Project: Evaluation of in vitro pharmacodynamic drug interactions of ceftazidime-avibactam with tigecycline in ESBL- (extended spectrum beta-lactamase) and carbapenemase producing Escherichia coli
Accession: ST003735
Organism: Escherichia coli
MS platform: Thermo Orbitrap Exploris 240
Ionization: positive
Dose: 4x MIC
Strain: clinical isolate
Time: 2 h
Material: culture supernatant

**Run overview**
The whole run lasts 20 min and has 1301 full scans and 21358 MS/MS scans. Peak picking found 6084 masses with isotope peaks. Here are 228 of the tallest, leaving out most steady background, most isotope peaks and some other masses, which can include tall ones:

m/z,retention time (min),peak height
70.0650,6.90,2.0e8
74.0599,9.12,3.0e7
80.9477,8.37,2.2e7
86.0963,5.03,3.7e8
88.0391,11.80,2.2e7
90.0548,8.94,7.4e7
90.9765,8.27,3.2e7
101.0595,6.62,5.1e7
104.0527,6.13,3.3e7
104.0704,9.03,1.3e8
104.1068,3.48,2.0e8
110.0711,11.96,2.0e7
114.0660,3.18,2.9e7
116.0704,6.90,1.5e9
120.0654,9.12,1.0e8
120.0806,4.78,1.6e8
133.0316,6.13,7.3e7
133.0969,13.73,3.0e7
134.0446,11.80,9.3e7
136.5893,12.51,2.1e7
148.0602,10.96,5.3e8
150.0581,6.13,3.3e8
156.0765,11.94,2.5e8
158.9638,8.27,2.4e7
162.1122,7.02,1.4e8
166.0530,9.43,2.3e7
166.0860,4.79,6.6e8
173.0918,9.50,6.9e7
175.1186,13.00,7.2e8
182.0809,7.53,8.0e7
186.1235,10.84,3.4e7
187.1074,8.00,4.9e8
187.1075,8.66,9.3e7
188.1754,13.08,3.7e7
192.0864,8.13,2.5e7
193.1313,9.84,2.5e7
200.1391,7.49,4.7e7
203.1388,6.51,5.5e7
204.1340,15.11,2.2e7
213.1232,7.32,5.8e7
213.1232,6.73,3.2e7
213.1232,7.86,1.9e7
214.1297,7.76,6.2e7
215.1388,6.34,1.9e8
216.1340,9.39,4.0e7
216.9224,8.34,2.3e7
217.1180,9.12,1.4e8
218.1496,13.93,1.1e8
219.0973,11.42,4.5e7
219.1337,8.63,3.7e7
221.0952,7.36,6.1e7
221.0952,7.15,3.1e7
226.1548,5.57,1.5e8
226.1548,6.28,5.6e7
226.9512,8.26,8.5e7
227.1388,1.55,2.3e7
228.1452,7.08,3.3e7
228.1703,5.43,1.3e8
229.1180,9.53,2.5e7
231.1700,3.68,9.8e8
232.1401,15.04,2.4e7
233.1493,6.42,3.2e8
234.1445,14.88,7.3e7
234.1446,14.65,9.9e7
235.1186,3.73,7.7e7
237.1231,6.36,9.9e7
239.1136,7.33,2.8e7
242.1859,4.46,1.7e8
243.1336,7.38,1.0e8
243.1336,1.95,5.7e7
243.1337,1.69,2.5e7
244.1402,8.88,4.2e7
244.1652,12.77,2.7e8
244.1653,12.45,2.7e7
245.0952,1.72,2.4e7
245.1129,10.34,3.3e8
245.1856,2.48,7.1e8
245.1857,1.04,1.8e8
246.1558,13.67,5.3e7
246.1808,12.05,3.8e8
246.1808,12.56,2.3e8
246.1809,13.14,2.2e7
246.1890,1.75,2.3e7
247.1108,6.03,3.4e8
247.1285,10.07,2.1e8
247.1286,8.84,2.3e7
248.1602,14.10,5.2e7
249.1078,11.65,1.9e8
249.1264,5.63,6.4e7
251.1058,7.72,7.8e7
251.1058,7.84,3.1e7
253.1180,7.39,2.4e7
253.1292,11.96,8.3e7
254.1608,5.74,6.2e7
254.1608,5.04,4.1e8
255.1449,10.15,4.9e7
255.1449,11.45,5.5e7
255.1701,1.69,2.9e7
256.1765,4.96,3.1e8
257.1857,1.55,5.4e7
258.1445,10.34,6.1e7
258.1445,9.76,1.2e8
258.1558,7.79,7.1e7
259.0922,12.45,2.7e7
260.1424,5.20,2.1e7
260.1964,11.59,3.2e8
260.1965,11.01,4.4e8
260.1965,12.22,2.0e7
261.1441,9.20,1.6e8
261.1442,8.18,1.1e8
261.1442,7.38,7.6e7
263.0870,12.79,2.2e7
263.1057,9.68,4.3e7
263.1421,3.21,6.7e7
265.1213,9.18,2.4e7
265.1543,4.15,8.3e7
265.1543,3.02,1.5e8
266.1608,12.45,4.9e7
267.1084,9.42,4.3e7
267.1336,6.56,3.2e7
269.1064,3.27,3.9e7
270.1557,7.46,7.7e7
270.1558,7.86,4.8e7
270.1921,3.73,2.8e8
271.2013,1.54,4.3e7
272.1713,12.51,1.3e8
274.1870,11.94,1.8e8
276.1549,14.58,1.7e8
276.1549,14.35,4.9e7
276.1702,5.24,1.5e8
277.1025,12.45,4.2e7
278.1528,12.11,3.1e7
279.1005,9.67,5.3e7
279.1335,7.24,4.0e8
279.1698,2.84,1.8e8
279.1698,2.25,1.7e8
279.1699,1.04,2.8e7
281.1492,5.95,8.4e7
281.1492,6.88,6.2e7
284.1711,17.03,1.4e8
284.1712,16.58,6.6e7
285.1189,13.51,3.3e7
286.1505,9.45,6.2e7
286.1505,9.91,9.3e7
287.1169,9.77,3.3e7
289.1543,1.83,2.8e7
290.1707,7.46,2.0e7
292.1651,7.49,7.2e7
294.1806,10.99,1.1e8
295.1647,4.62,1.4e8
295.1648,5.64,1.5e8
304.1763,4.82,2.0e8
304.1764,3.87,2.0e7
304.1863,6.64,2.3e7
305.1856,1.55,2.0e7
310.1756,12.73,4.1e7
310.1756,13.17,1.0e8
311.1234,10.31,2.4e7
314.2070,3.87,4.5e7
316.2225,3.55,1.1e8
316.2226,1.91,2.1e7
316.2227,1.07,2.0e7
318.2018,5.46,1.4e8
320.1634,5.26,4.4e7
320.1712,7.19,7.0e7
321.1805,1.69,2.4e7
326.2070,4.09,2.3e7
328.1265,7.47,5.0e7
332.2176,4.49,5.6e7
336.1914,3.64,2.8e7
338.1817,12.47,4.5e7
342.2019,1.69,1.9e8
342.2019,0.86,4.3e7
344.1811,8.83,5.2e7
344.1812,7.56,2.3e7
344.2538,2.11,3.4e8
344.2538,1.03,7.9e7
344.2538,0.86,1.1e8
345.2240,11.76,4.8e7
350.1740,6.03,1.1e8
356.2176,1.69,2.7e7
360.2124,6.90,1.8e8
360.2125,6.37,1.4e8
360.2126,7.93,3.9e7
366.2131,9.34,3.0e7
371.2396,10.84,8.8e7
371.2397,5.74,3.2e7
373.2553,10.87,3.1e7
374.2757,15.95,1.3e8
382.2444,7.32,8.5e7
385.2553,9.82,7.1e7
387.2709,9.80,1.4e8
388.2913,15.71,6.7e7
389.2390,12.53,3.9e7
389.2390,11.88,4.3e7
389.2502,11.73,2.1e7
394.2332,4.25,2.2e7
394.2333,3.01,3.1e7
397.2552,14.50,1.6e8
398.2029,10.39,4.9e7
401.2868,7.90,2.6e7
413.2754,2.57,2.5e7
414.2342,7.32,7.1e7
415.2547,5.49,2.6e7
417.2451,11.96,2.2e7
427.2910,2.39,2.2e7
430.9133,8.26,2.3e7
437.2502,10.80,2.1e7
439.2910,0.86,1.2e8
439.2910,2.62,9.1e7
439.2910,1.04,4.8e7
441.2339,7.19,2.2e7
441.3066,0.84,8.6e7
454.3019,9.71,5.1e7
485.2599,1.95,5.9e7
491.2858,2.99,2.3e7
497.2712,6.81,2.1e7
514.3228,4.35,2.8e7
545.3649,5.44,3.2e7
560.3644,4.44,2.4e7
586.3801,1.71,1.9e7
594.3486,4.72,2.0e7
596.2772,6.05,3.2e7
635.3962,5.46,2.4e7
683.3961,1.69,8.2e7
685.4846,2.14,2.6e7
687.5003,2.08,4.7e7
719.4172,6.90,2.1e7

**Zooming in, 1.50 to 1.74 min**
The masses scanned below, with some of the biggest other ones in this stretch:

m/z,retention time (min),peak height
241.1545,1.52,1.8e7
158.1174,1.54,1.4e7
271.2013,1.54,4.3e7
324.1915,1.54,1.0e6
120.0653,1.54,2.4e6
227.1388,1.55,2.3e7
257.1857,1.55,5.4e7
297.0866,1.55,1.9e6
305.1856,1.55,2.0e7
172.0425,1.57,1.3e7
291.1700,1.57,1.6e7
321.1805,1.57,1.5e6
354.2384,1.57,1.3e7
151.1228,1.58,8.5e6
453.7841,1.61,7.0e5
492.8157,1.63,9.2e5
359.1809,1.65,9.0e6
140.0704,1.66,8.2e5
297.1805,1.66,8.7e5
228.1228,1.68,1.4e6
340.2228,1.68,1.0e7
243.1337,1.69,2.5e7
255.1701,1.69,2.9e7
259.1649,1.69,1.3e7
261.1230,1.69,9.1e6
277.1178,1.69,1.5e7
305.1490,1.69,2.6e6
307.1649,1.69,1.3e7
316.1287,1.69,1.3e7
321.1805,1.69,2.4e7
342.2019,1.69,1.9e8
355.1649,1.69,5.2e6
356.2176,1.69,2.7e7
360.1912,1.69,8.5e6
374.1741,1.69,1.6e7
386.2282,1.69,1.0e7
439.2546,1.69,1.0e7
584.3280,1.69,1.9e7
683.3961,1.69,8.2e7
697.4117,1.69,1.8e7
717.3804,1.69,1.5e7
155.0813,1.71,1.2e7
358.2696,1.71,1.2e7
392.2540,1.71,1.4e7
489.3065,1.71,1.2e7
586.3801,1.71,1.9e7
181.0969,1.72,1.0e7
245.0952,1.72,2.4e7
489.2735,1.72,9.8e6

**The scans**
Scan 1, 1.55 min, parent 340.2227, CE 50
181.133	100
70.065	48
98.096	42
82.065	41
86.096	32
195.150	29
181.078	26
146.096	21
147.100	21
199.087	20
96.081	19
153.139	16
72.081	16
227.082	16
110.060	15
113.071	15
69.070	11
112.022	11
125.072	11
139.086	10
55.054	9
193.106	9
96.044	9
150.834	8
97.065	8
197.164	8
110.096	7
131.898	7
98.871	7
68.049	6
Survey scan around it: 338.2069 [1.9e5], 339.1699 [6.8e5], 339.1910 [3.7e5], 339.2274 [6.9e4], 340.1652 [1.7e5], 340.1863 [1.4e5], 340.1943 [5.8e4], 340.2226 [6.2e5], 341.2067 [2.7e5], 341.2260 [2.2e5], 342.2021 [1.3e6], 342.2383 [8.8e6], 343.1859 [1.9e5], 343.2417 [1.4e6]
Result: Likely formula C17H29N3O4 ([M+H]+, ion C17H30N3O4+).
Fragment ions: 197.164 C11H21N2O+; 195.150 C11H19N2O+; 181.133 C10H17N2O+; 153.139 C9H17N2+; 146.096 C10H12N+; 139.086 C7H11N2O+; 125.072 C6H9N2O+; 113.071 C5H9N2O+; 110.096 C7H12N+; 110.060 C6H8NO+; 98.096 C6H12N+; 97.065 C6H9O+; 96.081 C6H10N+; 96.044 C5H6NO+; 86.096 C5H12N+; 82.065 C5H8N+; 72.081 C4H10N+; 70.065 C4H8N+; 69.070 C5H9+; 68.049 C4H6N+; 55.054 C4H7+

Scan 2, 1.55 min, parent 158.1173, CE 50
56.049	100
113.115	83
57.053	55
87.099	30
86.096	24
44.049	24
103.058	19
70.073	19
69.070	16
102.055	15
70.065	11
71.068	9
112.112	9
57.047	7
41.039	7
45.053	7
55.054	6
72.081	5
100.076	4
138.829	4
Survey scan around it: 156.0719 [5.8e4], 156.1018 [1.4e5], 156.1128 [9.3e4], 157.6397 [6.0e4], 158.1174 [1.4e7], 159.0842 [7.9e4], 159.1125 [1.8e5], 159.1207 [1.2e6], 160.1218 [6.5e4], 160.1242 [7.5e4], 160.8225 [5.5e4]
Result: Likely formula C8H15NO2 ([M+H]+, ion C8H16NO2+). Much of the strong signal is not assigned to this ion.

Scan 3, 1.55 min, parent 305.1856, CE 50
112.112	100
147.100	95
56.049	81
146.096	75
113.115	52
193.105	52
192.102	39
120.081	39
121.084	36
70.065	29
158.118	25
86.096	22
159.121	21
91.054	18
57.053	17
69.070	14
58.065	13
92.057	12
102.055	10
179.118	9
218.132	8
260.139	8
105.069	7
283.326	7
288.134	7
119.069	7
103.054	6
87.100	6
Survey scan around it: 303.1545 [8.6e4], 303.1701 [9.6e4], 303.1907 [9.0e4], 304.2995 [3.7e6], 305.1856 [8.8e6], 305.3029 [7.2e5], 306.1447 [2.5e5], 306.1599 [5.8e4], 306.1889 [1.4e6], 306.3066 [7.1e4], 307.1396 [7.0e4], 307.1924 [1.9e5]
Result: Best ion formula, uncertain: C17H25N2O3+. Likely class: Carboxylic acids and derivatives.
Structure candidates for C17H24N2O3 [M+H]+, most likely first: 13% Ethylaminobenzylmethylcarbonyl group, CCCCC(C(=O)O)N1CCNC(Cc2ccccc2)C1=O; 87% none of these
Fragment ions: 192.102 C11H14NO2+; 179.118 C10H15N2O+; 158.118 C8H16NO2+; 146.096 C10H12N+; 120.081 C8H10N+; 112.112 C7H14N+; 105.069 C8H9+; 103.054 C8H7+; 102.055 C4H8NO2+; 91.054 C7H7+; 86.096 C5H12N+; 70.065 C4H8N+; 69.070 C5H9+; 58.065 C3H8N+; 56.049 C3H6N+

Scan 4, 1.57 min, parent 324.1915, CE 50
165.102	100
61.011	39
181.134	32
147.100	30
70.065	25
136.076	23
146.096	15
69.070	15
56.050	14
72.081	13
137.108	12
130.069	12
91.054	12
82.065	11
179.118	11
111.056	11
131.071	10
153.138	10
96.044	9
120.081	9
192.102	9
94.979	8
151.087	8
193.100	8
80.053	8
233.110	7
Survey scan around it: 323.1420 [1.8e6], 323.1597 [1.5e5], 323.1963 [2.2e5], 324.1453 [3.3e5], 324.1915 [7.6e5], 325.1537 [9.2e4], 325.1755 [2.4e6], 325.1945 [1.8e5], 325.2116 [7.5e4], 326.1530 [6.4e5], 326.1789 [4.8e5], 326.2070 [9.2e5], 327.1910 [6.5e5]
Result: Best ion formula, uncertain: C16H26N3O4+. A better scan would help confirm this.
Fragment ions: 192.102 C11H14NO2+; 181.134 C10H17N2O+; 179.118 C10H15N2O+; 165.102 C9H13N2O+; 153.138 C9H17N2+; 151.087 C8H11N2O+; 146.096 C10H12N+; 137.108 C8H13N2+; 136.076 C8H10NO+; 131.071 C6H11O3+; 120.081 C8H10N+; 111.056 C5H7N2O+; 96.044 C5H6NO+; 91.054 C7H7+; 82.065 C5H8N+; 72.081 C4H10N+; 70.065 C4H8N+; 69.070 C5H9+; 56.050 C3H6N+

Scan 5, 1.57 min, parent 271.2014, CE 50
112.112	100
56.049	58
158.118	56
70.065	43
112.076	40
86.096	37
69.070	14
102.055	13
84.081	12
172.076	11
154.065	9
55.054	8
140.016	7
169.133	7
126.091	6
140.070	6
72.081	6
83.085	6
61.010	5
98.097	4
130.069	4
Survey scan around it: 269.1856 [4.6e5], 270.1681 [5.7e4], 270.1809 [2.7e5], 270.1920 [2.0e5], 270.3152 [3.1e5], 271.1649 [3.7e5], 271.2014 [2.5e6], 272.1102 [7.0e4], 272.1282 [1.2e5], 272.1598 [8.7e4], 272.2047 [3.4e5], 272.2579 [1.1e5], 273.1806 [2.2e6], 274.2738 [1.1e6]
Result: Likely formula C14H26N2O3 ([M+H]+, ion C14H27N2O3+). Likely class: Carboxylic acids and derivatives.
Fragment ions: 169.133 C9H17N2O+; 158.118 C8H16NO2+; 140.070 C7H10NO2+; 126.091 C7H12NO+; 112.112 C7H14N+; 112.076 C6H10NO+; 102.055 C4H8NO2+; 98.097 C6H12N+; 86.096 C5H12N+; 84.081 C5H10N+; 83.085 C6H11+; 72.081 C4H10N+; 70.065 C4H8N+; 69.070 C5H9+; 56.049 C3H6N+; 55.054 C4H7+

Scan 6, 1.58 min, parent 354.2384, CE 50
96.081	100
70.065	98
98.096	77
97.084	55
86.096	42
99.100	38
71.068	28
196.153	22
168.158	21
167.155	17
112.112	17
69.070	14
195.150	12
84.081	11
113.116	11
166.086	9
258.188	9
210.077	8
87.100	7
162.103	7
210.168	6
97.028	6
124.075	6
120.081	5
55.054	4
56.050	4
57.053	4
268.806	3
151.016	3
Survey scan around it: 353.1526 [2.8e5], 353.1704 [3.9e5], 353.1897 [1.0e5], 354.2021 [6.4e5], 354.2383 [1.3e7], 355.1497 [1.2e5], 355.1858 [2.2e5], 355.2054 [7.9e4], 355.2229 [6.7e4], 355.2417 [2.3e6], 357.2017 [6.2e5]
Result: Likely formula C18H31N3O4 ([M+H]+, ion C18H32N3O4+).
Fragment ions: 195.150 C11H19N2O+; 167.155 C10H19N2+; 166.086 C9H12NO2+; 162.103 C9H12N3+; 124.075 C7H10NO+; 120.081 C8H10N+; 112.112 C7H14N+; 98.096 C6H12N+; 97.028 C5H5O2+; 96.081 C6H10N+; 86.096 C5H12N+; 84.081 C5H10N+; 70.065 C4H8N+; 69.070 C5H9+; 55.054 C4H7+

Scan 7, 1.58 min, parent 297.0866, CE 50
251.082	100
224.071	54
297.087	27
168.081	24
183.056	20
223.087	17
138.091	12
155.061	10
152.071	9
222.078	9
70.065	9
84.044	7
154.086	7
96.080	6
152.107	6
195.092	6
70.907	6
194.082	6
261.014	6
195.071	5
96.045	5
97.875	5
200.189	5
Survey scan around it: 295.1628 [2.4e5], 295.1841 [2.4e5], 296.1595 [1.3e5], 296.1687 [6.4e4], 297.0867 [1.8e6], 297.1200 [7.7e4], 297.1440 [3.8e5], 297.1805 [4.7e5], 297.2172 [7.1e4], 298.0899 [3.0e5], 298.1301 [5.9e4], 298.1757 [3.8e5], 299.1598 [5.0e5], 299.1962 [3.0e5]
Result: Likely formula C16H12N2O4 ([M+H]+, ion C16H13N2O4+).
Fragment ions: 297.087 C16H13N2O4+ (precursor); 251.082 C15H11N2O2+ (CH2O2 lost); 224.071 C14H10NO2+ (C2H3NO2 lost); 223.087 C14H11N2O+ (C2H2O3 lost); 183.056 C11H7N2O+; 168.081 C12H10N+; 155.061 C10H7N2+; 96.045 C5H6NO+; 84.044 C4H6NO+

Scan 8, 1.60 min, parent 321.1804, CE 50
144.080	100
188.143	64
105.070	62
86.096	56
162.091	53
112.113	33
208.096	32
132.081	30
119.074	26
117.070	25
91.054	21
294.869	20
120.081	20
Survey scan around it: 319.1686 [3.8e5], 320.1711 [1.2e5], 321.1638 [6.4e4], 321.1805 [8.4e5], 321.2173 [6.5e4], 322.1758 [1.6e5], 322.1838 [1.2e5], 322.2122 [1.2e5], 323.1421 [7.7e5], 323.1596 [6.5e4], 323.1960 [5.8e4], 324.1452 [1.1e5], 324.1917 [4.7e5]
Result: Likely formula C17H24N2O4 ([M+H]+, ion C17H25N2O4+). Likely class: Carboxylic acids and derivatives.
Fragment ions: 208.096 C11H14NO3+; 188.143 C13H18N+; 162.091 C10H12NO+; 144.080 C10H10N+; 132.081 C9H10N+; 120.081 C8H10N+; 119.074 C8H9N+•; 117.070 C9H9+; 112.113 C7H14N+; 105.070 C8H9+; 91.054 C7H7+; 86.096 C5H12N+

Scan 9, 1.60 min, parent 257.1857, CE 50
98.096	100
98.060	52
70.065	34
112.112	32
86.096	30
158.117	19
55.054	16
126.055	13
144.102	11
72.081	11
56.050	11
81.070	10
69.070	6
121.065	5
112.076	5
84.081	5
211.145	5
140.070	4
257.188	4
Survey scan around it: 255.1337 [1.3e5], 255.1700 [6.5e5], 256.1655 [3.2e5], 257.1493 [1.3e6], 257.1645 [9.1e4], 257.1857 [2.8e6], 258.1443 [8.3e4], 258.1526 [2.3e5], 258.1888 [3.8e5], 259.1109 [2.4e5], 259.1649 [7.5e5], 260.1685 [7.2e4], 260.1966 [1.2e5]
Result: Likely formula C13H24N2O3 ([M+H]+, ion C13H25N2O3+). Likely class: Carboxylic acids and derivatives.
Fragment ions: 257.188 C13H25N2O3+ (precursor); 158.117 C8H16NO2+ (C5H9NO lost); 144.102 C7H14NO2+; 140.070 C7H10NO2+; 126.055 C6H8NO2+; 121.065 C8H9O+; 112.112 C7H14N+; 112.076 C6H10NO+; 98.096 C6H12N+; 98.060 C5H8NO+; 86.096 C5H12N+; 84.081 C5H10N+; 81.070 C6H9+; 72.081 C4H10N+; 70.065 C4H8N+; 69.070 C5H9+; 56.050 C3H6N+; 55.054 C4H7+

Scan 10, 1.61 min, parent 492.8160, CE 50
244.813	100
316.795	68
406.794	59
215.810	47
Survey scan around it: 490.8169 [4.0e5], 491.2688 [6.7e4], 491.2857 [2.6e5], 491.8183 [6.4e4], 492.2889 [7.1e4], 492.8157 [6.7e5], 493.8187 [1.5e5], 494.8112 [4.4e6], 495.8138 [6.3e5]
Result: Likely inorganic or metal-containing ion.

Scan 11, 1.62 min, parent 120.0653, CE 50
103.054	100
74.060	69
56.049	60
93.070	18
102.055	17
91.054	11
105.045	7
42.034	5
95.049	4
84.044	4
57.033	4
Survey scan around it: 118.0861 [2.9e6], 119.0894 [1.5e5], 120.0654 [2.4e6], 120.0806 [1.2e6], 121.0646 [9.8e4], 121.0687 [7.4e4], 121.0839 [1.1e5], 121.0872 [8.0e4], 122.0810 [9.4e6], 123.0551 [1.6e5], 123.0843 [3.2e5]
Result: The ion is C4H10NO3+. Likely class: Carboxylic acids and derivatives.
Fragment ions: 102.055 C4H8NO2+ (H2O lost); 74.060 C3H8NO+ (CH2O2 lost); 56.049 C3H6N+ (CH2O2 + H2O lost); 42.034 C2H4N+ (C2H6O3 lost)

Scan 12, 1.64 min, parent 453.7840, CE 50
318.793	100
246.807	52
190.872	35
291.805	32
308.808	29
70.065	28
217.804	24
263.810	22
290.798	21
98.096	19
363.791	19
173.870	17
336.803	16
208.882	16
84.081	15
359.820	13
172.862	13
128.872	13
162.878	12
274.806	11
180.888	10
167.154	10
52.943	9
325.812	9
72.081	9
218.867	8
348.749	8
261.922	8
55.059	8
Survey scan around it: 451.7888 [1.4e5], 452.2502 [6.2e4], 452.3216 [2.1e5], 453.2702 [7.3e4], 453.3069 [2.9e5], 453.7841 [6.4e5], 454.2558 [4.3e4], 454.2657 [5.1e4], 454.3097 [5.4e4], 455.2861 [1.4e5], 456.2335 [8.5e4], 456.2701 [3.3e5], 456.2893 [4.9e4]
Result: Likely inorganic or metal-containing ion.

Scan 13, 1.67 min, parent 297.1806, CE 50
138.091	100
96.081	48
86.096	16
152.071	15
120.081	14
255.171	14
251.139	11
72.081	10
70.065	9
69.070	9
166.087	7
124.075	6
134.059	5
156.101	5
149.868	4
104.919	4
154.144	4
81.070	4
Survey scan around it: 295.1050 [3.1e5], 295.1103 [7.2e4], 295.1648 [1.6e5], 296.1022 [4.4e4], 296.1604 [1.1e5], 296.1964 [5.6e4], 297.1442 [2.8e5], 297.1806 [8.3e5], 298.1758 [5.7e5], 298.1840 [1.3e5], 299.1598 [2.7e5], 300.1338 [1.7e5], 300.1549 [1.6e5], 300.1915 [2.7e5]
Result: Best ion formula, uncertain: C15H25N2O4+.
Fragment ions: 255.171 C13H23N2O3+ (C2H2O lost); 251.139 C13H19N2O3+ (C2H6O lost); 166.087 C9H12NO2+; 156.101 C8H14NO2+; 152.071 C8H10NO2+; 138.091 C8H12NO+; 134.059 C8H8NO+; 124.075 C7H10NO+; 120.081 C8H10N+; 96.081 C6H10N+; 86.096 C5H12N+; 72.081 C4H10N+; 70.065 C4H8N+; 69.070 C5H9+

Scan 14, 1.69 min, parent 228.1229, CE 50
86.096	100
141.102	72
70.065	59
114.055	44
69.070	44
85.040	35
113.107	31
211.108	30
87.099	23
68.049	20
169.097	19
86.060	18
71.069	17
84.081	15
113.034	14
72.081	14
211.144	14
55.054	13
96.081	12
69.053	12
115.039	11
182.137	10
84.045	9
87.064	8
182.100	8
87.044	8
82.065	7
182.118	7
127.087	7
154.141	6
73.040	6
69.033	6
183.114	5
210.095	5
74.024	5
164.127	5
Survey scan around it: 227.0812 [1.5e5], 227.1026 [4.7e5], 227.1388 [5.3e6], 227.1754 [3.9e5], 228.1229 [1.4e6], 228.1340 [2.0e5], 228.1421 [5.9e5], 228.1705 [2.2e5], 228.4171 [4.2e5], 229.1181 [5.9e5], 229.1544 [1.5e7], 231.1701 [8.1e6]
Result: Best ion formula, uncertain: C11H18NO4+. This ion alone may not settle the call. The spectrum may be mixed.
Fragment ions: 182.118 C10H16NO2+ (CH2O2 lost); 115.039 C5H7O3+; 114.055 C5H8NO2+; 96.081 C6H10N+; 87.044 C4H7O2+; 86.096 C5H12N+; 86.060 C4H8NO+; 84.081 C5H10N+; 84.045 C4H6NO+; 82.065 C5H8N+; 74.024 C2H4NO2+; 72.081 C4H10N+; 70.065 C4H8N+; 69.070 C5H9+; 69.033 C4H5O+; 68.049 C4H6N+; 55.054 C4H7+

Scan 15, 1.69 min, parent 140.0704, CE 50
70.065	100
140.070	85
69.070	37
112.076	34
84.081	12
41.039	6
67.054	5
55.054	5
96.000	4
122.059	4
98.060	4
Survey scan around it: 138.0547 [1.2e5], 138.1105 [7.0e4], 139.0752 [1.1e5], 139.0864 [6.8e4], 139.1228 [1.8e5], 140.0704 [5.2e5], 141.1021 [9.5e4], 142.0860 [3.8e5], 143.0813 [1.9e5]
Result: The ion is C7H10NO2+.
Structure candidates for C7H11NO3 [M+H-H2O]+, most likely first: 32% N-acetylproline, CC(=O)N1CCCC1C(=O)O; 68% none of these
Fragment ions: 140.070 C7H10NO2+ (precursor); 112.076 C6H10NO+ (CO lost); 84.081 C5H10N+ (C2O2 lost); 70.065 C4H8N+ (C3H2O2 lost); 69.070 C5H9+ (C2HNO2 lost); 67.054 C5H7+ (C2H3NO2 lost); 55.054 C4H7+ (C3H3NO2 lost); 41.039 C3H5+ (C4H5NO2 lost)

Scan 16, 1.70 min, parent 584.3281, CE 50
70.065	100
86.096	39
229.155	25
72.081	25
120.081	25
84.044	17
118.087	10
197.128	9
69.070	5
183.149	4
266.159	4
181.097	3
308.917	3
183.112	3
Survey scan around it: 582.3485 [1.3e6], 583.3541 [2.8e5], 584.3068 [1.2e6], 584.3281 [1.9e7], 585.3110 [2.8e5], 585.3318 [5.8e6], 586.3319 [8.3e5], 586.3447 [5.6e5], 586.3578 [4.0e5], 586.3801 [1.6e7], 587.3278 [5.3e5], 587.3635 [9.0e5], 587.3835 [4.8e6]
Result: Formula only (level 4): C27H45N5O9, [M+H]+.
Fragment ions: 229.155 C11H21N2O3+; 197.128 C10H17N2O2+; 183.149 C10H19N2O+; 120.081 C8H10N+; 118.087 C5H12NO2+; 86.096 C5H12N+; 84.044 C4H6NO+; 72.081 C4H10N+; 70.065 C4H8N+; 69.070 C5H9+

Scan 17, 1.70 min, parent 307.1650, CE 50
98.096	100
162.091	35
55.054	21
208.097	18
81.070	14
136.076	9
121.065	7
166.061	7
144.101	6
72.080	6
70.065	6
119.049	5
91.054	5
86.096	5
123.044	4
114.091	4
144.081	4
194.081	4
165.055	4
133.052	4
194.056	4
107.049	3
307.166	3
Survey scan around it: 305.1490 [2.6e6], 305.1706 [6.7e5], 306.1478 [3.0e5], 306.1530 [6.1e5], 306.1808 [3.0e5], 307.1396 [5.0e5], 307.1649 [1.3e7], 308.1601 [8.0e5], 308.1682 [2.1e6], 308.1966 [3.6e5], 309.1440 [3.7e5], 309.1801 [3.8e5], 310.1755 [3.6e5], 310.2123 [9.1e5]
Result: Likely formula C16H22N2O4 ([M+H]+, ion C16H23N2O4+). Likely class: Carboxylic acids and derivatives.
Fragment ions: 307.166 C16H23N2O4+ (precursor); 208.097 C11H14NO3+ (C5H9NO lost); 162.091 C10H12NO+; 144.101 C7H14NO2+; 136.076 C8H10NO+; 123.044 C7H7O2+; 121.065 C8H9O+; 119.049 C8H7O+; 114.091 C6H12NO+; 98.096 C6H12N+; 91.054 C7H7+; 86.096 C5H12N+; 81.070 C6H9+; 72.080 C4H10N+; 70.065 C4H8N+; 55.054 C4H7+

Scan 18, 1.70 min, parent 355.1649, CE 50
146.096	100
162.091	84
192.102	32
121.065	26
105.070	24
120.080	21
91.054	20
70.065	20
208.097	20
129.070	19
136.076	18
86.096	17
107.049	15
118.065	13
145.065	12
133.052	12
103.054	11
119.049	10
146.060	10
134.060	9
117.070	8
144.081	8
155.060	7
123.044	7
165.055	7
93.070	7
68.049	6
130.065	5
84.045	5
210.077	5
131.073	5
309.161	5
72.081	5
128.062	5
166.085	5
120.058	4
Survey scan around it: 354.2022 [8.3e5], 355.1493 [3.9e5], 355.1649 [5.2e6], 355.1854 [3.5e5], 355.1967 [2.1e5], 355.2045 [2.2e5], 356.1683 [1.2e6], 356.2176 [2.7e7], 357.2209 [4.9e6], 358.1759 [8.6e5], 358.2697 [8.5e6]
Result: Best ion formula, uncertain: C20H23N2O4+.
Fragment ions: 208.097 C11H14NO3+; 192.102 C11H14NO2+; 166.085 C9H12NO2+; 165.055 C9H9O3+; 162.091 C10H12NO+; 155.060 C10H7N2+; 146.096 C10H12N+; 146.060 C9H8NO+; 145.065 C10H9O+; 144.081 C10H10N+; 136.076 C8H10NO+; 134.060 C8H8NO+; 133.052 C8H7NO+•; 130.065 C9H8N+; 129.070 C10H9+; 123.044 C7H7O2+; 121.065 C8H9O+; 120.080 C8H10N+; 119.049 C8H7O+; 118.065 C8H8N+; 117.070 C9H9+; 107.049 C7H7O+; 105.070 C8H9+; 103.054 C8H7+; 93.070 C7H9+; 91.054 C7H7+; 86.096 C5H12N+; 84.045 C4H6NO+; 72.081 C4H10N+; 70.065 C4H8N+; 68.049 C4H6N+

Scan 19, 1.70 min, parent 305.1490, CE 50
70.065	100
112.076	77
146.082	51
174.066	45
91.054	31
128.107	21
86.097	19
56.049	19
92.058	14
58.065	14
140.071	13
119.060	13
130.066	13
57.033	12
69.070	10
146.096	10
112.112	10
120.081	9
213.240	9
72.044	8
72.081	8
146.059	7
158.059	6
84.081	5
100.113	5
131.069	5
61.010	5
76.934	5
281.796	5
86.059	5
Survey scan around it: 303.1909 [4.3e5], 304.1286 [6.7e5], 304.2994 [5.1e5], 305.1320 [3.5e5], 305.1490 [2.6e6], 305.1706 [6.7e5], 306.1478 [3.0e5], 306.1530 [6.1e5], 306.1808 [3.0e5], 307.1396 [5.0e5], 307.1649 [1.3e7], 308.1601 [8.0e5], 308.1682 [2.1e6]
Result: Best ion formula, uncertain: C16H21N2O4+.
Fragment ions: 158.059 C10H8NO+; 146.096 C10H12N+; 146.059 C9H8NO+; 140.071 C7H10NO2+; 130.066 C9H8N+; 128.107 C7H14NO+; 120.081 C8H10N+; 119.060 C7H7N2+; 112.112 C7H14N+; 112.076 C6H10NO+; 100.113 C6H14N+; 91.054 C7H7+; 86.097 C5H12N+; 86.059 C4H8NO+; 84.081 C5H10N+; 72.081 C4H10N+; 72.044 C3H6NO+; 70.065 C4H8N+; 69.070 C5H9+; 58.065 C3H8N+; 57.033 C3H5O+; 56.049 C3H6N+

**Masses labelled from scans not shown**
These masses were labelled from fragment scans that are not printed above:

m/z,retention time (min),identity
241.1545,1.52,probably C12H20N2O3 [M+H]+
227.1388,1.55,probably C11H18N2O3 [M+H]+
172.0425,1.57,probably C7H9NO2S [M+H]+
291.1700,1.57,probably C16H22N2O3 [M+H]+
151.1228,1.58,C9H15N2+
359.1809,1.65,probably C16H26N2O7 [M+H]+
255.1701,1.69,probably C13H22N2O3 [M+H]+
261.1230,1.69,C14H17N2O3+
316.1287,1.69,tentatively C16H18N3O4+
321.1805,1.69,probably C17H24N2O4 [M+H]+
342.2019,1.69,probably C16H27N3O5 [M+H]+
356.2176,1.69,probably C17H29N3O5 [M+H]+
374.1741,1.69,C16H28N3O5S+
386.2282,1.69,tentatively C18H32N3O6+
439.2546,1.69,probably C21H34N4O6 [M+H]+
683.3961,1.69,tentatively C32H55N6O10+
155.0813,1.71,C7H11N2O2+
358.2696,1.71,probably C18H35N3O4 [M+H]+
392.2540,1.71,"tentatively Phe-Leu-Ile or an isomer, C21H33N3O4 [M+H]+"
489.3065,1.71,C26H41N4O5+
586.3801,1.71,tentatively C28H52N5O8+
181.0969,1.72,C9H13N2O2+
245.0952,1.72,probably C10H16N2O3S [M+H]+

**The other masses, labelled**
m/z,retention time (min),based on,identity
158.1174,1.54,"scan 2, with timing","C8H16NO2+, probably an in-source fragment of the molecule that gives 271.2013 (C14H26N2O3)"
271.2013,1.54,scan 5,probably C14H26N2O3 [M+H]+
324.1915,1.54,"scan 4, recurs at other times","tentatively C16H26N3O4+ (perhaps background, or a peak's tail)"
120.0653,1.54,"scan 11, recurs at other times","C4H10NO3+ (perhaps background, or a peak's tail)"
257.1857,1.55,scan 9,probably C13H24N2O3 [M+H]+
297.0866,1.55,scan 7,probably C16H12N2O4 [M+H]+
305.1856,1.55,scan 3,tentatively C17H25N2O3+
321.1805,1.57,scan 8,probably C17H24N2O4 [M+H]+
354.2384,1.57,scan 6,probably C18H31N3O4 [M+H]+
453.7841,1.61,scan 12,probably an inorganic or metal-containing ion
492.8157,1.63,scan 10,probably an inorganic or metal-containing ion
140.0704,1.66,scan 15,C7H10NO2+
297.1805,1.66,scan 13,tentatively C15H25N2O4+
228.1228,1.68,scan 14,tentatively C11H18NO4+ (the spectrum may be mixed)
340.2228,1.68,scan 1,probably C17H29N3O4 [M+H]+
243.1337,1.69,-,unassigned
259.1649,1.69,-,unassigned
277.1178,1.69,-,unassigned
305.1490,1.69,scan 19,tentatively C16H21N2O4+
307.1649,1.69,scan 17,probably C16H22N2O4 [M+H]+
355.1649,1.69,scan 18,tentatively C20H23N2O4+
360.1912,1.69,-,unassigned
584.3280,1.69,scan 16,probably C27H45N5O9 [M+H]+
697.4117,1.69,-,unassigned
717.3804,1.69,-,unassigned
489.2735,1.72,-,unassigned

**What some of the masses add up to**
- At 1.54 min, 2 masses probably come from one molecule, C14H26N2O3: 271.2013 [M+H]+ and 158.1174 fragment.